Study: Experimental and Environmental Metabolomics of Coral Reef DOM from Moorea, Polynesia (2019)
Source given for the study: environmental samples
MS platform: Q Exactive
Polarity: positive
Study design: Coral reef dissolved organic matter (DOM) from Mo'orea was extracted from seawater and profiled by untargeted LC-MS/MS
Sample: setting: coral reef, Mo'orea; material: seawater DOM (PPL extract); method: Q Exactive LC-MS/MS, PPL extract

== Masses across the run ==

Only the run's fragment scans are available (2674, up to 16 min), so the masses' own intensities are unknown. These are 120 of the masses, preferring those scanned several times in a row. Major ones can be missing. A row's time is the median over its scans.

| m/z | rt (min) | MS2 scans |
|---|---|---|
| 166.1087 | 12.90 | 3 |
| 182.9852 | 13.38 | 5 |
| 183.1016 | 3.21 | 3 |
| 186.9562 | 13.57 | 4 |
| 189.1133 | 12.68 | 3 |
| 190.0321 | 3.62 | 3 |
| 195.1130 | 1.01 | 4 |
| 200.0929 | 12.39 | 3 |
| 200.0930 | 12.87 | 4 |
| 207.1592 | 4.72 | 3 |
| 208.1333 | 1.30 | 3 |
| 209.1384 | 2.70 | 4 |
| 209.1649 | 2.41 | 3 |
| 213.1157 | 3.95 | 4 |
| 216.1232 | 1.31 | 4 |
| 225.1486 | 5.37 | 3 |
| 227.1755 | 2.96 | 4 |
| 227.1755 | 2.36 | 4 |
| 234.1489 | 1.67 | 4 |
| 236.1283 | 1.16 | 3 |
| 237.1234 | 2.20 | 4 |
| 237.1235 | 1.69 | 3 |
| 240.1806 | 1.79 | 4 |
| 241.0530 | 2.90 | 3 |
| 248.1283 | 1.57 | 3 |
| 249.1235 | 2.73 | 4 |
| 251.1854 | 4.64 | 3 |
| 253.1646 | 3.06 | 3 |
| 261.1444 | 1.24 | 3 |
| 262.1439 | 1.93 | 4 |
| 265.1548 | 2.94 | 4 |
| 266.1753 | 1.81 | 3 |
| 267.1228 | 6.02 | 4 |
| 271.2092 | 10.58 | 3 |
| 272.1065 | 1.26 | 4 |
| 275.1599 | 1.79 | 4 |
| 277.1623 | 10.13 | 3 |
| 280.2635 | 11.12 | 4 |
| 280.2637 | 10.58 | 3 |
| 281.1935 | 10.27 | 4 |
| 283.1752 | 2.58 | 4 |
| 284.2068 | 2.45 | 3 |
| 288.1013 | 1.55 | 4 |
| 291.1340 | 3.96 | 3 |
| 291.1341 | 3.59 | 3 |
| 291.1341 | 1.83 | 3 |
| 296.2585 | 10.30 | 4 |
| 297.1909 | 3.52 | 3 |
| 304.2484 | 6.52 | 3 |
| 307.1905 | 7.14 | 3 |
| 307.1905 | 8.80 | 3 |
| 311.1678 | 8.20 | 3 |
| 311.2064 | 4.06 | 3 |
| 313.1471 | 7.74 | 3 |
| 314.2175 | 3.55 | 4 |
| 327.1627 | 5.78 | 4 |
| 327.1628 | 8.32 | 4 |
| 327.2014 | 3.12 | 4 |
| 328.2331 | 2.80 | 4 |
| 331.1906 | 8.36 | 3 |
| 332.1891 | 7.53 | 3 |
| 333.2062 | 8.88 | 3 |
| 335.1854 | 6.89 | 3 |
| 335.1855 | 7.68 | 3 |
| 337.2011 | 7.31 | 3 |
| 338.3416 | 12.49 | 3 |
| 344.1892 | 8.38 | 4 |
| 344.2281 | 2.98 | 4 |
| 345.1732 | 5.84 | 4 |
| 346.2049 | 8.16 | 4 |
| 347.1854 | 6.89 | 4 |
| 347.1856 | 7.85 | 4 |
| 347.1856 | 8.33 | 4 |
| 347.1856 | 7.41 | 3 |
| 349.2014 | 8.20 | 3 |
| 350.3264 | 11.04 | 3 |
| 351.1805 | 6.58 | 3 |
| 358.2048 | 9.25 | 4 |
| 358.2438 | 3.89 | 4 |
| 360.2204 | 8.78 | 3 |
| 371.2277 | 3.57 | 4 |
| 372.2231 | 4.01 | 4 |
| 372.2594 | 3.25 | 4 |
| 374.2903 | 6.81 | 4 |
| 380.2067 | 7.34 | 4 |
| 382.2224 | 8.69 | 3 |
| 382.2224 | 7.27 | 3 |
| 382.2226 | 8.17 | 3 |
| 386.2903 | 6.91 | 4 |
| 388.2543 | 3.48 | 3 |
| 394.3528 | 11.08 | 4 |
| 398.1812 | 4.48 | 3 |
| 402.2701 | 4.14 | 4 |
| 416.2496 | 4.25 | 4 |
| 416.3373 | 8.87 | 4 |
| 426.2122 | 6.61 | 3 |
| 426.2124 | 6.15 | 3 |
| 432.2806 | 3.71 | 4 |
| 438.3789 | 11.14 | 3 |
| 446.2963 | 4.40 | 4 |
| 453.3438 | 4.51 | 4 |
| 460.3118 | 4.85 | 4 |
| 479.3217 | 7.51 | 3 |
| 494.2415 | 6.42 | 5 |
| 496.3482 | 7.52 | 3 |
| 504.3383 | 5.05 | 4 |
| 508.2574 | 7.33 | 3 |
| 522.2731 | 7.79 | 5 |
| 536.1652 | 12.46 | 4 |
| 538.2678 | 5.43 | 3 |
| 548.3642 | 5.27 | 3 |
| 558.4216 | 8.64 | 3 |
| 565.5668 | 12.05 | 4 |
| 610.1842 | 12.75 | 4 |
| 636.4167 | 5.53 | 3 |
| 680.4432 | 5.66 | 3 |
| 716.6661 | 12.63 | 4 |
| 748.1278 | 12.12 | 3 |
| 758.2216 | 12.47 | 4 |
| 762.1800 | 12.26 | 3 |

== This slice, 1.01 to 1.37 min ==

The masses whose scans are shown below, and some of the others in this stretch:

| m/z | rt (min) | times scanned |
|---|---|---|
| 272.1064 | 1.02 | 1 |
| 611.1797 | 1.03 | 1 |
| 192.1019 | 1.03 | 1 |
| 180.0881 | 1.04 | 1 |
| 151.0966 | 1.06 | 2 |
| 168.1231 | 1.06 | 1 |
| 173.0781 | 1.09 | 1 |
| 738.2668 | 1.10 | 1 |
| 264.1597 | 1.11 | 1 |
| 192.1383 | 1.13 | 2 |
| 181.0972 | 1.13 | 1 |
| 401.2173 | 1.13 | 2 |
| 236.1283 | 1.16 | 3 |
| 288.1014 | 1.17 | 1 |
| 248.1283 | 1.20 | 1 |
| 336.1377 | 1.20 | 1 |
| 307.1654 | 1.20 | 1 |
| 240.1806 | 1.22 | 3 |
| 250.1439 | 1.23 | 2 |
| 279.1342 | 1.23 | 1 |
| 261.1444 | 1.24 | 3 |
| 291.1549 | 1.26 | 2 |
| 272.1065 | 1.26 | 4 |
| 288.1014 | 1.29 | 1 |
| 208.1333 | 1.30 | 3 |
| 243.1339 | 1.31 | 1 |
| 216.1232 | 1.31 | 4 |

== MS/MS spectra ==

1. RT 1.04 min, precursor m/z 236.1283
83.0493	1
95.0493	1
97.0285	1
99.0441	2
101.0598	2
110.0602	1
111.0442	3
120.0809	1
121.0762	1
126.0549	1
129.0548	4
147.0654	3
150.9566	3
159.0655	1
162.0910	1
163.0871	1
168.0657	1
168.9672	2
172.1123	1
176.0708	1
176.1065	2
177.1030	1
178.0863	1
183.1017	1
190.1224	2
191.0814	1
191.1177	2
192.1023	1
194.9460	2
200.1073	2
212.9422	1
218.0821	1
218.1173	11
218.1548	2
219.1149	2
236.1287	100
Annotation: The ion is C13H18NO3+. Estimated probability 0.99.
Possible structures for C13H17NO3 [M+H]+ (probability):
  Virosine B, O=C1C=C2CC3C(O)CC2(O1)C1CCCCN31, p=0.11
  6-(2-amino-5-methylphenyl)-6-oxohexanoic acid, Cc1ccc(N)c(C(=O)CCCCC(=O)O)c1, p=0.05
  something else, p=0.84
Peaks:
  236.1287: precursor
  218.1173: C13H16NO2+ (H2O lost)
  200.1073: C13H14NO+ (2 H2O lost)
  192.1023: C11H14NO2+ (C2H4O lost)
  190.1224: C12H16NO+ (CH2O2 lost)
  183.1017: C10H15O3+ (C3H3N lost)
  178.0863: C10H12NO2+ (C3H6O lost)
  176.1065: C11H14NO+ (C2H4O2 lost)
  176.0708: C10H10NO2+ (C3H8O lost)
  172.1123: C12H14N+ (CH2O2 + H2O lost)
  168.0657: C8H10NO3+ (C5H8 lost)
  162.0910: C10H12NO+ (C3H6O2 lost)
  129.0548: C6H9O3+ (C7H9N lost)
  126.0549: C6H8NO2+ (C7H10O lost)
  120.0809: C8H10N+ (C5H8O3 lost)
  111.0442: C6H7O2+ (C7H11NO lost)
  110.0602: C6H8NO+ (C7H10O2 lost)
  101.0598: C5H9O2+ (C8H9NO lost)
  99.0441: C5H7O2+ (C8H11NO lost)
  97.0285: C5H5O2+ (C8H13NO lost)
  95.0493: C6H7O+ (C7H11NO2 lost)
  83.0493: C5H7O+ (C8H11NO2 lost)

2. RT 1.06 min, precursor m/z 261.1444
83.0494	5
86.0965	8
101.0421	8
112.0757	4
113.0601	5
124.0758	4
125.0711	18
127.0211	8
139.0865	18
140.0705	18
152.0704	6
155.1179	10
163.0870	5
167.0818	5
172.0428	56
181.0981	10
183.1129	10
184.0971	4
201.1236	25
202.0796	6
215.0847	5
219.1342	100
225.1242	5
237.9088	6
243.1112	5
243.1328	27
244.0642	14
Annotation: The ion is C11H21N2O5+. Estimated probability 0.98.
Peaks:
  225.1242: C11H17N2O3+ (2 H2O lost)
  219.1342: C9H19N2O4+ (C2H2O lost)
  201.1236: C9H17N2O3+ (C2H4O2 lost)
  184.0971: C9H14NO3+ (C2H7NO2 lost)
  183.1129: C9H15N2O2+ (C2H6O3 lost)
  181.0981: C9H13N2O2+
  167.0818: C8H11N2O2+
  163.0870: C9H11N2O+
  155.1179: C8H15N2O+ (C3H6O4 lost)
  152.0704: C8H10NO2+
  140.0705: C7H10NO2+ (C4H11NO3 lost)
  139.0865: C7H11N2O+ (C4H10O4 lost)
  125.0711: C6H9N2O+ (C5H12O4 lost)
  124.0758: C7H10NO+ (C4H11NO4 lost)
  113.0601: C6H9O2+ (C5H12N2O3 lost)
  112.0757: C6H10NO+ (C5H11NO4 lost)
  86.0965: C5H12N+ (C6H9NO5 lost)
  83.0494: C5H7O+ (C6H14N2O4 lost)

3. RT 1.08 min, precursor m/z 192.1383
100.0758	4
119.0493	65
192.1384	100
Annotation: The ion is C12H18NO+. Estimated probability 1.00.
Peaks:
  192.1384: precursor
  119.0493: C8H7O+ (C4H11N lost)
  100.0758: C5H10NO+ (C7H8 lost)

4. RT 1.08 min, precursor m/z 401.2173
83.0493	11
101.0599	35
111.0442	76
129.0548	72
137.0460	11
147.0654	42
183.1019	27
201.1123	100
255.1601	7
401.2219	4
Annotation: The ion is C20H33O8+. Estimated probability 1.00.
Peaks:
  401.2219: precursor
  255.1601: C14H23O4+ (C6H10O4 lost)
  201.1123: C10H17O4+
  183.1019: C10H15O3+
  147.0654: C6H11O4+
  129.0548: C6H9O3+
  111.0442: C6H7O2+
  101.0599: C5H9O2+
  83.0493: C5H7O+

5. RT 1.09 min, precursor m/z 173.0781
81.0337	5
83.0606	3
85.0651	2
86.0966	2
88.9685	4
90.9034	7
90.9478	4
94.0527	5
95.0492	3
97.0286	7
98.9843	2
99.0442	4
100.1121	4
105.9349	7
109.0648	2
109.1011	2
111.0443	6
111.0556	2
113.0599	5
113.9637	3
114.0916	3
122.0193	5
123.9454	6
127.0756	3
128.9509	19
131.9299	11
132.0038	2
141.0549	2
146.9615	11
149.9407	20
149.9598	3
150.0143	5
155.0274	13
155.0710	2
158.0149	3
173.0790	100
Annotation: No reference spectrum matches. Formula: undetermined. Small ions: 111.0556 C5H7N2O+, 99.0442 C5H7O2+, 97.0286 C5H5O2+, 83.0606 C4H7N2+.

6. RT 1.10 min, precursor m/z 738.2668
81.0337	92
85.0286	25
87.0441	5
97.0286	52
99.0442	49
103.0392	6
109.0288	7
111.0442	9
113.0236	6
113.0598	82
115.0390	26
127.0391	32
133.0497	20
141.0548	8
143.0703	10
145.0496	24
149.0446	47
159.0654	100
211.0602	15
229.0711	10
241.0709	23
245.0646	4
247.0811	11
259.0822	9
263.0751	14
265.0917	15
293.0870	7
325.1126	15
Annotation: C27H48NO22+; most likely C27H44O22 as [M+NH4]+. No structure assigned. Estimated probability 0.81.
Peaks:
  325.1126: C12H21O10+
  293.0870: C11H17O9+
  265.0917: C10H17O8+
  259.0822: C11H15O7+
  247.0811: C10H15O7+
  241.0709: C11H13O6+
  229.0711: C10H13O6+
  211.0602: C10H11O5+
  159.0654: C7H11O4+
  149.0446: C5H9O5+
  145.0496: C6H9O4+
  143.0703: C7H11O3+
  141.0548: C7H9O3+
  133.0497: C5H9O4+
  127.0391: C6H7O3+
  115.0390: C5H7O3+
  113.0598: C6H9O2+
  113.0236: C5H5O3+
  111.0442: C6H7O2+
  109.0288: C6H5O2+
  103.0392: C4H7O3+
  99.0442: C5H7O2+
  97.0286: C5H5O2+
  87.0441: C4H7O2+
  85.0286: C4H5O2+
  81.0337: C5H5O+

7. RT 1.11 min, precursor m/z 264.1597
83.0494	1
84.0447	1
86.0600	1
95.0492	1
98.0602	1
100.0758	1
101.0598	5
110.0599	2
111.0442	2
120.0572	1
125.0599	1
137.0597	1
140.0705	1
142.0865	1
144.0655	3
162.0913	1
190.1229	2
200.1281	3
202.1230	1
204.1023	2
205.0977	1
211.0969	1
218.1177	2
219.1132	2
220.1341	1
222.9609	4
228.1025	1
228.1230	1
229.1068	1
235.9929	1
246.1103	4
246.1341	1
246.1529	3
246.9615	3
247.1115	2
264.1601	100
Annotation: The ion is C15H22NO3+. Estimated probability 0.91.
Peaks:
  264.1601: precursor
  220.1341: C13H18NO2+ (C2H4O lost)
  218.1177: C13H16NO2+ (C2H6O lost)
  204.1023: C12H14NO2+ (C3H8O lost)
  202.1230: C13H16NO+ (C2H6O2 lost)
  200.1281: C10H18NO3+ (C5H4 lost)
  190.1229: C12H16NO+ (C3H6O2 lost)
  162.0913: C10H12NO+ (C5H10O2 lost)
  144.0655: C6H10NO3+ (C9H12 lost)
  142.0865: C7H12NO2+ (C8H10O lost)
  140.0705: C7H10NO2+ (C8H12O lost)
  137.0597: C8H9O2+ (C7H13NO lost)
  125.0599: C7H9O2+ (C8H13NO lost)
  120.0572: C8H8O+•
  111.0442: C6H7O2+ (C9H15NO lost)
  110.0599: C6H8NO+ (C9H14O2 lost)
  101.0598: C5H9O2+ (C10H13NO lost)
  100.0758: C5H10NO+ (C10H12O2 lost)
  98.0602: C5H8NO+ (C10H14O2 lost)
  95.0492: C6H7O+ (C9H15NO2 lost)
  86.0600: C4H8NO+ (C11H14O2 lost)
  84.0447: C4H6NO+ (C11H16O2 lost)
  83.0494: C5H7O+ (C10H15NO2 lost)

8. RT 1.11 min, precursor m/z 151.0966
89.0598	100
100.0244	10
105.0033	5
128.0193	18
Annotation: Likely Triethylene glycol, OCCOCCOCCO (C6H14O4, [M+H]+). Estimated probability 0.80.
Possible structures for C6H14O4 [M+H]+ (probability):
  Triethylene glycol, OCCOCCOCCO, p=0.80
  something else, p=0.20
Peaks:
  89.0598: C4H9O2+ (C2H6O2 lost)

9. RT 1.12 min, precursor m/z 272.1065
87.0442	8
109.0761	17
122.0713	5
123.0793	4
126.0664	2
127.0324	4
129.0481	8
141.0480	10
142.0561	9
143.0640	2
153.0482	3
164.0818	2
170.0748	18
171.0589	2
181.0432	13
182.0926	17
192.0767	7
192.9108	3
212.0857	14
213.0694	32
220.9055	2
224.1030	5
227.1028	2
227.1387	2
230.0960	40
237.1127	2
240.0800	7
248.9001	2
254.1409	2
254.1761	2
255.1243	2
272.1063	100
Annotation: C11H18N3O3S+; most likely C11H17N3O3S as [M+H]+. No structure assigned. Estimated probability 0.98. Class: Carboxylic acids and derivatives.
Possible structures for C11H17N3O3S [M+H]+ (probability):
  COC(=O)C(Cc1c(SC)ncn1C)NC(C)=O (in silico), p=0.11
  something else, p=0.89
Peaks:
  272.1063: precursor
  240.0800: C10H14N3O2S+ (CH4O lost)
  230.0960: C9H16N3O2S+ (C2H2O lost)
  224.1030: C10H14N3O3+ (CH4S lost)
  213.0694: C9H13N2O2S+ (C2H5NO lost)
  212.0857: C9H14N3OS+ (C2H4O2 lost)
  192.0767: C9H10N3O2+
  182.0926: C8H12N3O2+ (C3H6OS lost)
  181.0432: C8H9N2OS+ (C3H9NO2 lost)
  171.0589: C7H11N2OS+ (C4H7NO2 lost)
  170.0748: C7H12N3S+ (C4H6O3 lost)
  164.0818: C8H10N3O+ (C3H8O2S lost)
  153.0482: C7H9N2S+ (C4H9NO3 lost)
  143.0640: C6H11N2S+ (C5H7NO3 lost)
  141.0480: C6H9N2S+ (C5H9NO3 lost)
  129.0481: C5H9N2S+ (C6H9NO3 lost)
  127.0324: C5H7N2S+ (C6H11NO3 lost)
  126.0664: C5H8N3O+ (C6H10O2S lost)
  122.0713: C6H8N3+ (C5H10O3S lost)
  109.0761: C6H9N2+ (C5H9NO3S lost)
  87.0442: C4H7O2+ (C7H11N3OS lost)

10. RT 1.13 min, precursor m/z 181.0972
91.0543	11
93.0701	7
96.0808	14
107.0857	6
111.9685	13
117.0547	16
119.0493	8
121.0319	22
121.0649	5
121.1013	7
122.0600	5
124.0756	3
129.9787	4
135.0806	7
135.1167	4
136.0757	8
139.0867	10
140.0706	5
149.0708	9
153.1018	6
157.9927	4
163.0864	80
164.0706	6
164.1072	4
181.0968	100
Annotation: The ion is C9H13N2O2+. Estimated probability 1.00.
Peaks:
  181.0968: precursor
  164.0706: C9H10NO2+ (NH3 lost)
  163.0864: C9H11N2O+ (H2O lost)
  153.1018: C8H13N2O+ (CO lost)
  149.0708: C8H9N2O+ (CH4O lost)
  140.0706: C7H10NO2+ (C2H3N lost)
  139.0867: C7H11N2O+ (C2H2O lost)
  136.0757: C8H10NO+ (CH3NO lost)
  124.0756: C7H10NO+ (C2H3NO lost)
  122.0600: C7H8NO+ (C2H5NO lost)
  121.0649: C8H9O+ (CH4N2O lost)
  119.0493: C8H7O+ (CH6N2O lost)
  107.0857: C8H11+ (CH2N2O2 lost)
  96.0808: C6H10N+ (C3H3NO2 lost)
  93.0701: C7H9+ (C2H4N2O2 lost)
  91.0543: C7H7+ (C2H6N2O2 lost)

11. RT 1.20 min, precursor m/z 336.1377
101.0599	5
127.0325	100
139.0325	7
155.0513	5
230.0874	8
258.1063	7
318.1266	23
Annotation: C16H22N3O3S+ fits the precursor's mass; [M+H]+ of C16H21N3O3S. Structure not assigned.
Peaks:
  318.1266: C16H20N3O2S+ (H2O lost)
  258.1063: C14H16N3S+ (C2H6O3 lost)
  139.0325: C6H7N2S+ (C10H15NO3 lost)
  127.0325: C5H7N2S+
  101.0599: C5H9O2+

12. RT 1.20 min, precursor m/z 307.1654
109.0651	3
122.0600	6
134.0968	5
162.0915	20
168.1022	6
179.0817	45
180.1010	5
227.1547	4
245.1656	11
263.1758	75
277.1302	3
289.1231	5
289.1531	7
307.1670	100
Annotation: Best ion formula, uncertain: C16H23N2O4+. This spectrum alone may not be enough to confirm it. Estimated probability 0.68.
Peaks:
  307.1670: precursor
  263.1758: C15H23N2O2+ (CO2 lost)
  245.1656: C15H21N2O+ (CH2O3 lost)
  227.1547: C15H19N2+ (CH4O4 lost)
  179.0817: C9H11N2O2+ (C7H12O2 lost)
  168.1022: C9H14NO2+ (C7H9NO2 lost)
  162.0915: C10H12NO+ (C6H11NO3 lost)
  134.0968: C9H12N+ (C7H11NO4 lost)
  122.0600: C7H8NO+ (C9H15NO3 lost)
  109.0651: C7H9O+ (C9H14N2O3 lost)

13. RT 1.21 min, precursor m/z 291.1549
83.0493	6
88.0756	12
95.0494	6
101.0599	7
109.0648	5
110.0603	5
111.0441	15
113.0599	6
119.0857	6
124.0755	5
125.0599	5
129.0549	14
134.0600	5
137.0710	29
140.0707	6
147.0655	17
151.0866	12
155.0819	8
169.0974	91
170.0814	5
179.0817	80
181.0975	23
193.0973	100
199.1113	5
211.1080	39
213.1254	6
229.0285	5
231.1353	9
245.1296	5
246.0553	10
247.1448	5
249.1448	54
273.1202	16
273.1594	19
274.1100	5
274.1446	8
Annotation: C12H23N2O6+; most likely C12H22N2O6 as [M+H]+. No structure assigned. Estimated probability 0.93.
Peaks:
  273.1202: C12H19NO6+•
  249.1448: C10H21N2O5+ (C2H2O lost)
  211.1080: C10H15N2O3+
  193.0973: C10H13N2O2+
  181.0975: C9H13N2O2+
  179.0817: C9H11N2O2+
  170.0814: C8H12NO3+ (C4H11NO3 lost)
  169.0974: C8H13N2O2+ (C4H10O4 lost)
  155.0819: C7H11N2O2+ (C5H12O4 lost)
  151.0866: C8H11N2O+
  147.0655: C6H11O4+ (C6H12N2O2 lost)
  140.0707: C7H10NO2+ (C5H13NO4 lost)
  137.0710: C7H9N2O+
  134.0600: C8H8NO+
  129.0549: C6H9O3+ (C6H14N2O3 lost)
  125.0599: C7H9O2+ (C5H14N2O4 lost)
  124.0755: C7H10NO+ (C5H13NO5 lost)
  119.0857: C9H11+
  113.0599: C6H9O2+ (C6H14N2O4 lost)
  111.0441: C6H7O2+ (C6H16N2O4 lost)
  110.0603: C6H8NO+ (C6H15NO5 lost)
  109.0648: C7H9O+ (C5H14N2O5 lost)
  101.0599: C5H9O2+ (C7H14N2O4 lost)
  95.0494: C6H7O+ (C6H16N2O5 lost)
  88.0756: C4H10NO+
  83.0493: C5H7O+

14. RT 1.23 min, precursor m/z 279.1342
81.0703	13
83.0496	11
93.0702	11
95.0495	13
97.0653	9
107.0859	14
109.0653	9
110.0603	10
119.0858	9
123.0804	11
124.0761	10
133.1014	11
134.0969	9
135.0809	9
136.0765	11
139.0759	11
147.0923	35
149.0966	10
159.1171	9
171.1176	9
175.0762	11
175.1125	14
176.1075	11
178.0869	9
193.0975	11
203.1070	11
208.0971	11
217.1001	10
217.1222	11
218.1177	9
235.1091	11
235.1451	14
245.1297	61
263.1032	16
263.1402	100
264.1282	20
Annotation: C14H19N2O4+; most likely C14H18N2O4 as [M+H]+. No structure assigned. A better scan would help confirm this. Estimated probability 0.75.
Peaks:
  263.1032: C13H15N2O4+ (CH4 lost)
  235.1451: C13H19N2O2+ (CO2 lost)
  218.1177: C13H16NO2+ (CH3NO2 lost)
  208.0971: C11H14NO3+ (C3H5NO lost)
  203.1070: C13H15O2+ (CH4N2O2 lost)
  193.0975: C10H13N2O2+ (C4H6O2 lost)
  178.0869: C10H12NO2+ (C4H7NO2 lost)
  176.1075: C11H14NO+ (C3H5NO3 lost)
  175.1125: C12H15O+ (C2H4N2O3 lost)
  175.0762: C11H11O2+ (C3H8N2O2 lost)
  171.1176: C13H15+ (CH4N2O4 lost)
  159.1171: C12H15+ (C2H4N2O4 lost)
  147.0923: C9H11N2+ (C5H8O4 lost)
  139.0759: C8H11O2+ (C6H8N2O2 lost)
  136.0765: C8H10NO+ (C6H9NO3 lost)
  135.0809: C9H11O+ (C5H8N2O3 lost)
  134.0969: C9H12N+ (C5H7NO4 lost)
  133.1014: C10H13+ (C4H6N2O4 lost)
  124.0761: C7H10NO+ (C7H9NO3 lost)
  123.0804: C8H11O+ (C6H8N2O3 lost)
  119.0858: C9H11+ (C5H8N2O4 lost)
  110.0603: C6H8NO+ (C8H11NO3 lost)
  109.0653: C7H9O+ (C7H10N2O3 lost)
  107.0859: C8H11+ (C6H8N2O4 lost)
  97.0653: C6H9O+ (C8H10N2O3 lost)
  95.0495: C6H7O+ (C8H12N2O3 lost)
  93.0702: C7H9+ (C7H10N2O4 lost)
  83.0496: C5H7O+ (C9H12N2O3 lost)
  81.0703: C6H9+ (C8H10N2O4 lost)

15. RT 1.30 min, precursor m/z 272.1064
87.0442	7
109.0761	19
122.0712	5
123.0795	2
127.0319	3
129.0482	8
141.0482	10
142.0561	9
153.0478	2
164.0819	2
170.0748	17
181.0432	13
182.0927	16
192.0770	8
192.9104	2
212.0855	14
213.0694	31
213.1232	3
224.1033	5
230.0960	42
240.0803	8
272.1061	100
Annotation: C11H18N3O3S+; most likely C11H17N3O3S as [M+H]+. No structure assigned. Estimated probability 0.98.
Possible structures for C11H17N3O3S [M+H]+ (probability):
  COC(=O)C(Cc1c(SC)ncn1C)NC(C)=O (in silico), p=0.11
  something else, p=0.89
Peaks:
  272.1061: precursor
  240.0803: C10H14N3O2S+ (CH4O lost)
  230.0960: C9H16N3O2S+ (C2H2O lost)
  224.1033: C10H14N3O3+ (CH4S lost)
  213.1232: C10H17N2O3+ (CHNS lost)
  213.0694: C9H13N2O2S+ (C2H5NO lost)
  212.0855: C9H14N3OS+ (C2H4O2 lost)
  192.0770: C9H10N3O2+
  182.0927: C8H12N3O2+ (C3H6OS lost)
  181.0432: C8H9N2OS+ (C3H9NO2 lost)
  170.0748: C7H12N3S+ (C4H6O3 lost)
  164.0819: C8H10N3O+ (C3H8O2S lost)
  153.0478: C7H9N2S+ (C4H9NO3 lost)
  141.0482: C6H9N2S+ (C5H9NO3 lost)
  129.0482: C5H9N2S+ (C6H9NO3 lost)
  127.0319: C5H7N2S+ (C6H11NO3 lost)
  122.0712: C6H8N3+ (C5H10O3S lost)
  109.0761: C6H9N2+ (C5H9NO3S lost)
  87.0442: C4H7O2+ (C7H11N3OS lost)

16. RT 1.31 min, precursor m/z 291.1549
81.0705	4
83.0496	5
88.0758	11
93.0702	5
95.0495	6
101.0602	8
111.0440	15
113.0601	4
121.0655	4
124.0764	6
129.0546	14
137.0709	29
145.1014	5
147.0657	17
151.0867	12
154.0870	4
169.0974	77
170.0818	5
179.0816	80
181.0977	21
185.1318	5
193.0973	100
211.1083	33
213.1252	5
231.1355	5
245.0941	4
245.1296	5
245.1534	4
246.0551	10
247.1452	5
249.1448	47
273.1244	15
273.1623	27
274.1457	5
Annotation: C12H23N2O6+; most likely C12H22N2O6 as [M+H]+. No structure assigned. Estimated probability 0.93.
Peaks:
  249.1448: C10H21N2O5+ (C2H2O lost)
  211.1083: C10H15N2O3+
  193.0973: C10H13N2O2+
  181.0977: C9H13N2O2+
  179.0816: C9H11N2O2+
  170.0818: C8H12NO3+ (C4H11NO3 lost)
  169.0974: C8H13N2O2+ (C4H10O4 lost)
  154.0870: C8H12NO2+ (C4H11NO4 lost)
  151.0867: C8H11N2O+
  147.0657: C6H11O4+ (C6H12N2O2 lost)
  145.1014: C11H13+
  137.0709: C7H9N2O+
  129.0546: C6H9O3+ (C6H14N2O3 lost)
  124.0764: C7H10NO+ (C5H13NO5 lost)
  121.0655: C8H9O+
  113.0601: C6H9O2+ (C6H14N2O4 lost)
  111.0440: C6H7O2+ (C6H16N2O4 lost)
  101.0602: C5H9O2+ (C7H14N2O4 lost)
  95.0495: C6H7O+ (C6H16N2O5 lost)
  93.0702: C7H9+ (C5H14N2O6 lost)
  88.0758: C4H10NO+
  83.0496: C5H7O+
  81.0705: C6H9+

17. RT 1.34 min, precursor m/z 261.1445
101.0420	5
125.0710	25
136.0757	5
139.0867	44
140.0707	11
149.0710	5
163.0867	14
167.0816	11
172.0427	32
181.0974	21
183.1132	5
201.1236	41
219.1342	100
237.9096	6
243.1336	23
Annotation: The ion is C11H21N2O5+. Estimated probability 0.98.
Peaks:
  243.1336: C11H19N2O4+ (H2O lost)
  219.1342: C9H19N2O4+ (C2H2O lost)
  201.1236: C9H17N2O3+ (C2H4O2 lost)
  183.1132: C9H15N2O2+ (C2H6O3 lost)
  181.0974: C9H13N2O2+
  167.0816: C8H11N2O2+
  163.0867: C9H11N2O+
  149.0710: C8H9N2O+
  140.0707: C7H10NO2+ (C4H11NO3 lost)
  139.0867: C7H11N2O+ (C4H10O4 lost)
  136.0757: C8H10NO+
  125.0710: C6H9N2O+ (C5H12O4 lost)

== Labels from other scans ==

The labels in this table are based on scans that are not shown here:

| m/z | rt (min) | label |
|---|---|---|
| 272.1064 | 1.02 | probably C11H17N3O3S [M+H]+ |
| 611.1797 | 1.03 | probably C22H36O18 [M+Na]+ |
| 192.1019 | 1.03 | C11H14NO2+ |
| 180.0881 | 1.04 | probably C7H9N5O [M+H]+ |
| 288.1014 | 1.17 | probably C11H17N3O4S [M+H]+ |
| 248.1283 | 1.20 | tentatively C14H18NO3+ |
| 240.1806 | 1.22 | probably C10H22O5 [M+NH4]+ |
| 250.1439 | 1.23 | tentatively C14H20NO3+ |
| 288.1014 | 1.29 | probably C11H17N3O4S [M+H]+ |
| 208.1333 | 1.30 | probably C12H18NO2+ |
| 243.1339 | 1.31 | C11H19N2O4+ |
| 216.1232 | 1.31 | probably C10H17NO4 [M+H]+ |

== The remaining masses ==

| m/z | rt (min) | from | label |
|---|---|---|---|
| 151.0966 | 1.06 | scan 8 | likely Triethylene glycol, C6H14O4 [M+H]+, usually a lab contaminant |
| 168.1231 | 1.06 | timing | probably [M+NH4]+ of the molecule that gives 151.0966 (likely Triethylene glycol), usually a lab contaminant |
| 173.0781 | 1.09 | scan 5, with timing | probably [M+Na]+ of the molecule that gives 151.0966 (likely Triethylene glycol), usually a lab contaminant |
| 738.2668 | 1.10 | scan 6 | probably C27H44O22 [M+NH4]+ |
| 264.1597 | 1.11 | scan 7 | C15H22NO3+ |
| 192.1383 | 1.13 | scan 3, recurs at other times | C12H18NO+ (perhaps background, or a peak's tail) |
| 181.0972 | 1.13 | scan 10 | C9H13N2O2+ |
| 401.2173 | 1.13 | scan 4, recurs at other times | C20H33O8+ (perhaps background, or a peak's tail) |
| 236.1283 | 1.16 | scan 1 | C13H18NO3+ |
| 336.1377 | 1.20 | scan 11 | probably C16H21N3O3S [M+H]+ |
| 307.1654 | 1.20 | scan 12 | tentatively C16H23N2O4+ |
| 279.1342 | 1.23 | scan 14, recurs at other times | probably C14H18N2O4 [M+H]+ (perhaps background, or a peak's tail) |
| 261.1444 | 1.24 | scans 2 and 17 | C11H21N2O5+ |
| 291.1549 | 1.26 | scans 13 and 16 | probably C12H22N2O6 [M+H]+ |
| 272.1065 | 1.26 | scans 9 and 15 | probably C11H17N3O3S [M+H]+ |

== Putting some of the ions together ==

- At 1.06 min, 3 masses probably come from one molecule, likely Triethylene glycol (C6H14O4), usually a lab contaminant: 151.0966 [M+H]+, 173.0781 [M+Na]+ and 168.1231 [M+NH4]+.